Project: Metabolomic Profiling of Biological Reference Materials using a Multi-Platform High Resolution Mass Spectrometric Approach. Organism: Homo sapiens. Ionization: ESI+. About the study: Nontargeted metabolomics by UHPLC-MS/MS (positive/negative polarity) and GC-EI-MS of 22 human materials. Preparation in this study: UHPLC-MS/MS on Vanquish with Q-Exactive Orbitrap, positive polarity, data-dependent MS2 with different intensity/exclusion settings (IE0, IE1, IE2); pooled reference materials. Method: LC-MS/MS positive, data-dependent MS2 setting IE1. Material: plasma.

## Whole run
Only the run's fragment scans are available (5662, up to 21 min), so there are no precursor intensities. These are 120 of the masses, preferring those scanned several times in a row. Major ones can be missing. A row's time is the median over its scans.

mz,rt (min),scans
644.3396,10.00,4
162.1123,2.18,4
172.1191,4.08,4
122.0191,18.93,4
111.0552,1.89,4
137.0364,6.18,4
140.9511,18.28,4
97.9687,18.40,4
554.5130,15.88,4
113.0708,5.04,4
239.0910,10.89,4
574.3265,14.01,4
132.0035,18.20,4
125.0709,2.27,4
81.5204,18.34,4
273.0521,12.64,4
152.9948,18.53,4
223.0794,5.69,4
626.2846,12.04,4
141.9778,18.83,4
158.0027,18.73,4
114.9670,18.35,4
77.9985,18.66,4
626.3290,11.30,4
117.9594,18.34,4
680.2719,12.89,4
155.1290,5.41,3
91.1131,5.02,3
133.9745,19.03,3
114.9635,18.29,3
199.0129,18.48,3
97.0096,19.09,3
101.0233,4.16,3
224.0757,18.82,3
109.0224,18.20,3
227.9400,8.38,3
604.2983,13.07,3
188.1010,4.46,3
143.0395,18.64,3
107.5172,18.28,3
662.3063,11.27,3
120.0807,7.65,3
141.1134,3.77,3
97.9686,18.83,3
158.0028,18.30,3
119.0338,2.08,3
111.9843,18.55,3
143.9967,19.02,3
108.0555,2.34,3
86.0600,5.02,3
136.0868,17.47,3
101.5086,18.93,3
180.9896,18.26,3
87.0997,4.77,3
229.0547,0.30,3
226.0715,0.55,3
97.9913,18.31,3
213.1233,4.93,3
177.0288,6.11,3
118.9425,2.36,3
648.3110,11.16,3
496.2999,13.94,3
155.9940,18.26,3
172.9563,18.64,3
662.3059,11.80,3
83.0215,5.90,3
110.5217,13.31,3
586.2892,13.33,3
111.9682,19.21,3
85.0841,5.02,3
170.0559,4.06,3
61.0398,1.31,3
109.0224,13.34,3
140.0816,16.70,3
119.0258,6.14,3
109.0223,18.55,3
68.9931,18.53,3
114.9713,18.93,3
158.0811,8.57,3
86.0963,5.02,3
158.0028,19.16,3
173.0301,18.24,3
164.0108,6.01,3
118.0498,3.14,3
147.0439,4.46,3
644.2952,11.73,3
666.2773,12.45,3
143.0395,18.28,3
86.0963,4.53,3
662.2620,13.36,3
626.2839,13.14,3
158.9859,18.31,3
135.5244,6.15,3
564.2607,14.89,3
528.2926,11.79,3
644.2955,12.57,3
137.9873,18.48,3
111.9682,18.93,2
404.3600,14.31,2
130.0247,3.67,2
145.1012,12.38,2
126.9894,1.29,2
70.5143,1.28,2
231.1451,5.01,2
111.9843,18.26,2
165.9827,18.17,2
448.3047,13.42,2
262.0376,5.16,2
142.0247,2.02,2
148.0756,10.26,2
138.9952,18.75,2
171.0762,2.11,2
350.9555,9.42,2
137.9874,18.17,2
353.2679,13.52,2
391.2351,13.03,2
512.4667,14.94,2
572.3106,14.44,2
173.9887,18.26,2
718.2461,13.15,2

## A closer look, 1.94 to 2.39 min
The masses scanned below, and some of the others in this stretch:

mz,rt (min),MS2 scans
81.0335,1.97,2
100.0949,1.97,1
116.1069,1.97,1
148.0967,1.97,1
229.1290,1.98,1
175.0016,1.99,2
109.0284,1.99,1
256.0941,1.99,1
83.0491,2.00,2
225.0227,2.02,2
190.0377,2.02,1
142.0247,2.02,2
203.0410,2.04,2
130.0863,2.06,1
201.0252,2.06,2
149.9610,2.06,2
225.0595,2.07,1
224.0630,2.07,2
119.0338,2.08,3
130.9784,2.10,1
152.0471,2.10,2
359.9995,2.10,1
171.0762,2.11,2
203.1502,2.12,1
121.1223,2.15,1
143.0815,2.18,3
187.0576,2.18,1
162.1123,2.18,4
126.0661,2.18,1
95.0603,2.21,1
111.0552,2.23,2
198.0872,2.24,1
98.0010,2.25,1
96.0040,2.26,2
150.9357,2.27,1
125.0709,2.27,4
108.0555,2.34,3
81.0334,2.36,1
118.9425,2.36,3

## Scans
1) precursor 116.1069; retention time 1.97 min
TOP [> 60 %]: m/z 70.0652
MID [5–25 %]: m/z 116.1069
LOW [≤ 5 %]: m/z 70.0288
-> Ion formula C6H14NO+; adduct and structure open. Estimated probability 1.00.
Fragment ions:
116.1069 = precursor
70.0652 = C4H8N+
Candidates for C6H14NO [M]+, with the chance of each:
Acetonyltrimethylammonium, CC(=O)C[N+](C)(C)C, p=0.34
none of these, p=0.66

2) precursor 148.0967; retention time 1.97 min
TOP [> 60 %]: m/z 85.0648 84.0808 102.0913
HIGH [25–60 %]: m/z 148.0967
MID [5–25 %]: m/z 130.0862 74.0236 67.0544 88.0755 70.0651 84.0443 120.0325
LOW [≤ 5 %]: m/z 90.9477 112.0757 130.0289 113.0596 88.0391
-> Ion formula C6H14NO3+; adduct and structure open. Estimated probability 1.00.
Fragment ions:
148.0967 = precursor
130.0862 = C6H12NO2+
102.0913 = C5H12NO+
88.0755 = C4H10NO+
85.0648 = C5H9O+
84.0808 = C5H10N+
84.0443 = C4H6NO+
74.0236 = C2H4NO2+
70.0651 = C4H8N+
67.0544 = C5H7+

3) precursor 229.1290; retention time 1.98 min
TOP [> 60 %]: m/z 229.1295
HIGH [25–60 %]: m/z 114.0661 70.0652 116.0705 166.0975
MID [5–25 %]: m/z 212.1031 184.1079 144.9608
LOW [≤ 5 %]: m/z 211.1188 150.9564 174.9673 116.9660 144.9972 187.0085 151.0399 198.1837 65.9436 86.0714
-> Putatively N(delta)-(5-Methyl-4-oxo-2-imidazolin-2-yl)ornithine (C9H16N4O3, [M+H]+): CC1N=C(NCCCC(N)C(=O)O)NC1=O The spectrum does not separate it from Cc1[nH]c(NCCCC(N)C(=O)O)nc1O.
Fragment ions:
229.1295 = precursor
212.1031 = C9H14N3O3+
211.1188 = C9H15N4O2+
184.1079 = C8H14N3O2+
166.0975 = C8H12N3O+
116.0705 = C5H10NO2+
114.0661 = C4H8N3O+
86.0714 = C3H8N3+
70.0652 = C4H8N+

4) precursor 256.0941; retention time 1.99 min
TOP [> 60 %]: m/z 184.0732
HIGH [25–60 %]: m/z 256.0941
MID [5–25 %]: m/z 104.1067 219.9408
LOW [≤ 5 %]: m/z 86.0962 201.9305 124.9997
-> Ion formula probably C8H19NO6P+. Estimated probability 0.74.
Fragment ions:
256.0941 = precursor
184.0732 = C5H15NO4P+
104.1067 = C5H14NO+
86.0962 = C5H12N+
Candidates, with the chance of each:
C[N+](C)(C)CCOP(=O)([O-])OCC(=O)CO as [M+H]+ (in silico), p=0.11
C[N+](C)(C)CCOP(=O)(O)OCCOC=O as [M+H]+, p=0.03
none of these, p=0.86

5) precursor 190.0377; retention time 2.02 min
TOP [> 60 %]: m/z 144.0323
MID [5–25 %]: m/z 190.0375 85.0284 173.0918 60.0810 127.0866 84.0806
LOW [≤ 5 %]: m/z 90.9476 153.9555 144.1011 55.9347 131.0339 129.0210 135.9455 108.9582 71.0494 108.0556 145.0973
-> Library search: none. Ranked ion formulas (unconfirmed): C6H9ClN3O2+, score 0.16. Losses from the precursor: CH2O2 to 144.0323. By mass alone: 85.0284 C4H5O2+.

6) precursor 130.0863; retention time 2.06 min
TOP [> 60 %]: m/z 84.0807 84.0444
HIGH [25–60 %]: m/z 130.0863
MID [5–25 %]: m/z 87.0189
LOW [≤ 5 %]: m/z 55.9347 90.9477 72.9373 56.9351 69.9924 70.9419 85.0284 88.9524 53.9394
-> [M+H]+ of C6H11NO2; best candidate, uncertain: Pipecolic acid, O=C(O)C1CCCCN1. Estimated probability 0.68.
Fragment ions:
130.0863 = precursor
84.0807 = C5H10N+
84.0444 = C4H6NO+
Candidates for C6H11NO2 [M+H]+, with the chance of each:
Pipecolic acid, O=C(O)C1CCCCN1, p=0.68
none of these, p=0.32

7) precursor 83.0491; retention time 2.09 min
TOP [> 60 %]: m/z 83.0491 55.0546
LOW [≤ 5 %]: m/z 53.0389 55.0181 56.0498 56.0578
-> Ion formula C5H7O+; adduct and structure open. Estimated probability 1.00.
Fragment ions:
83.0491 = precursor
55.0546 = C4H7+
55.0181 = C3H3O+
53.0389 = C4H5+

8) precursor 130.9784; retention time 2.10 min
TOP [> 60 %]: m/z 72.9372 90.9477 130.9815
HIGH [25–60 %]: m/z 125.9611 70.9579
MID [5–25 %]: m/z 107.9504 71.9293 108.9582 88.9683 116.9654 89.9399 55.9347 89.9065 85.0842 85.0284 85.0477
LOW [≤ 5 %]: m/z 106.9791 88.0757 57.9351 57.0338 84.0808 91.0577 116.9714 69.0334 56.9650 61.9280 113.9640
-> Likely inorganic or metal-containing ion. Estimated probability 0.80.

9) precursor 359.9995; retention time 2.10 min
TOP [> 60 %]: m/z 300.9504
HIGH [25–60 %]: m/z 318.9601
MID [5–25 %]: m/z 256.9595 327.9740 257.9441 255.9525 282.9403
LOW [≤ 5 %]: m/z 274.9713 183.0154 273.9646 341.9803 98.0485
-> Likely inorganic or metal-containing ion. Estimated probability 0.80.

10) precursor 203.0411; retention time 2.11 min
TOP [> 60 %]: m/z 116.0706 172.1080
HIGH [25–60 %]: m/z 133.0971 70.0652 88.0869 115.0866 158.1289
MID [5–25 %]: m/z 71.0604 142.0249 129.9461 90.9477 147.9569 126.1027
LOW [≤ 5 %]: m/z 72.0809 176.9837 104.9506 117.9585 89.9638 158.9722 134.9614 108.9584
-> Ion formula probably C5H7N4O5+. This ion alone may not settle the call. Some main peaks are unassigned, so the spectrum may be mixed.

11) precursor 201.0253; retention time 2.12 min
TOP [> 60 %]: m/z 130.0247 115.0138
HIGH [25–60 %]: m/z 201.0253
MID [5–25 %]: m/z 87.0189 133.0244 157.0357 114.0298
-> Likely formula C5H4N4O5 ([M+H]+, ion C5H5N4O5+). Estimated probability 0.87.
Fragment ions:
201.0253 = precursor
157.0357 = C4H5N4O3+
133.0244 = C3H5N2O4+
130.0247 = C3H4N3O3+
115.0138 = C3H3N2O3+
114.0298 = C3H4N3O2+
87.0189 = C2H3N2O2+

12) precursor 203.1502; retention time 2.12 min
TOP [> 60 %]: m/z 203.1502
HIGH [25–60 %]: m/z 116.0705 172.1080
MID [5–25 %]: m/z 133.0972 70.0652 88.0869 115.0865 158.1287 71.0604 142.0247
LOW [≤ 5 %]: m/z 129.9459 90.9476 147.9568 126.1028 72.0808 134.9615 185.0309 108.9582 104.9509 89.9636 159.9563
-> C8H18N4O2, seen as [M+H]+; assigned to Symmetric dimethylarginine, CN=C(NC)NCCCC(N)C(=O)O. Estimated probability 0.94.
Fragment ions:
203.1502 = precursor
172.1080 = C7H14N3O2+
158.1287 = C7H16N3O+
133.0972 = C5H13N2O2+ (piece *NCCCC(N)C(=O)O)
126.1028 = C6H12N3+
116.0705 = C5H10NO2+ (piece *CCCC(N)C(=O)O)
115.0865 = C5H11N2O+
88.0869 = C3H10N3+
71.0604 = C3H7N2+
70.0652 = C4H8N+
Candidates for C8H18N4O2 [M+H]+, with the chance of each:
Symmetric dimethylarginine, CN=C(NC)NCCCC(N)C(=O)O, p=0.94
none of these, p=0.06

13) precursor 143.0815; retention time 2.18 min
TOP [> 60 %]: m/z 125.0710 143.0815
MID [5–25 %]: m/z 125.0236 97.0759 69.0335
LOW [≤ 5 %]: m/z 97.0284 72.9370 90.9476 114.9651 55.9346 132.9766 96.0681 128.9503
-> Likely formula C6H10N2O2 ([M+H]+, ion C6H11N2O2+). Estimated probability 0.92.
Fragment ions:
143.0815 = precursor
125.0710 = C6H9N2O+
97.0759 = C5H9N2+
97.0284 = C5H5O2+
69.0335 = C4H5O+
Candidates for C6H10N2O2 [M+H]+, with the chance of each:
[5-(hydrazinylmethyl)furan-2-yl]methanol, NNCc1ccc(CO)o1, p=0.10
1-(1-methylimidazol-4-yl)ethane-1,2-diol, Cn1cnc(C(O)CO)c1, p=0.09
none of these, p=0.81

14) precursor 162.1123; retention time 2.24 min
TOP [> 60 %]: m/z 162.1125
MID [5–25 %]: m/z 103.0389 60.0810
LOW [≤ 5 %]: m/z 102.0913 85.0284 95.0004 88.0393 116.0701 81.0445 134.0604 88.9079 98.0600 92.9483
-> Ion formula C7H16NO3+; adduct and structure open. Estimated probability 1.00.
Fragment ions:
162.1125 = precursor
116.0701 = C5H10NO2+
103.0389 = C4H7O3+
102.0913 = C5H12NO+
98.0600 = C5H8NO+
88.0393 = C3H6NO2+
85.0284 = C4H5O2+
60.0810 = C3H10N+

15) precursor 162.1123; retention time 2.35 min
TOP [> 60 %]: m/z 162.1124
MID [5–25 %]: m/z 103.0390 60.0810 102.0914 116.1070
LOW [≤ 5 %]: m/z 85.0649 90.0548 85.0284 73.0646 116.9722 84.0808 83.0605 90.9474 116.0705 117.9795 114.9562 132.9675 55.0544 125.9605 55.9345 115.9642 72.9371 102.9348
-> Ion formula C7H16NO3+; adduct and structure open. Estimated probability 1.00.
Fragment ions:
162.1124 = precursor
116.1070 = C6H14NO+
116.0705 = C5H10NO2+
103.0390 = C4H7O3+
102.0914 = C5H12NO+
90.0548 = C3H8NO2+
85.0649 = C5H9O+
85.0284 = C4H5O2+
84.0808 = C5H10N+
73.0646 = C4H9O+
60.0810 = C3H10N+
55.0544 = C4H7+

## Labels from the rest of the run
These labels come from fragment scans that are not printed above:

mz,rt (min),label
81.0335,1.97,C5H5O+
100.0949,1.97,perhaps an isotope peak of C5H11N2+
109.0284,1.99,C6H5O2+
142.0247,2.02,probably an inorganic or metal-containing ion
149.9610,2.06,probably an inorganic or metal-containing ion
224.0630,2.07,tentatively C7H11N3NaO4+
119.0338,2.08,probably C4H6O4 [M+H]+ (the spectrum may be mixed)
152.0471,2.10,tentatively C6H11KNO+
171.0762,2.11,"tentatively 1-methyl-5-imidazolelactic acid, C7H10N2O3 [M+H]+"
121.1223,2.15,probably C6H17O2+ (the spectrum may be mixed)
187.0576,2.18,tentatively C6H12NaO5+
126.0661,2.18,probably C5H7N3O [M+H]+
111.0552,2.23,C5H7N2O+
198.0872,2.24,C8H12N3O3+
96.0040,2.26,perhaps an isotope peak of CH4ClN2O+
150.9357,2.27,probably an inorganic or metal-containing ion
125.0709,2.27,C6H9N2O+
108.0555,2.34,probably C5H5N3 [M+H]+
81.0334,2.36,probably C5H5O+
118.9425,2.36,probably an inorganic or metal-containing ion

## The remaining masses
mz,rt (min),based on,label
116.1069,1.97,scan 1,C6H14NO+
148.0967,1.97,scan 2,C6H14NO3+
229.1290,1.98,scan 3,"putatively N(delta)-(5-Methyl-4-oxo-2-imidazolin-2-yl)ornithine or an isomer, C9H16N4O3 [M+H]+"
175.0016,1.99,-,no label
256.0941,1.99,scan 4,tentatively C8H19NO6P+
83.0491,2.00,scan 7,C5H7O+
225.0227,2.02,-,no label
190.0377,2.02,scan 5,no label
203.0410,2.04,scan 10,tentatively C5H7N4O5+ (the spectrum may be mixed)
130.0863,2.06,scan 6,"tentatively Pipecolic acid, C6H11NO2 [M+H]+"
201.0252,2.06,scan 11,probably C5H4N4O5 [M+H]+
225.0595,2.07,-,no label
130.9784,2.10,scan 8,probably an inorganic or metal-containing ion
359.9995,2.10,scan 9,probably an inorganic or metal-containing ion
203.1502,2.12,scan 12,"Symmetric dimethylarginine, C8H18N4O2 [M+H]+"
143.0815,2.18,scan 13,probably C6H10N2O2 [M+H]+
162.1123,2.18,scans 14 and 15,C7H16NO3+
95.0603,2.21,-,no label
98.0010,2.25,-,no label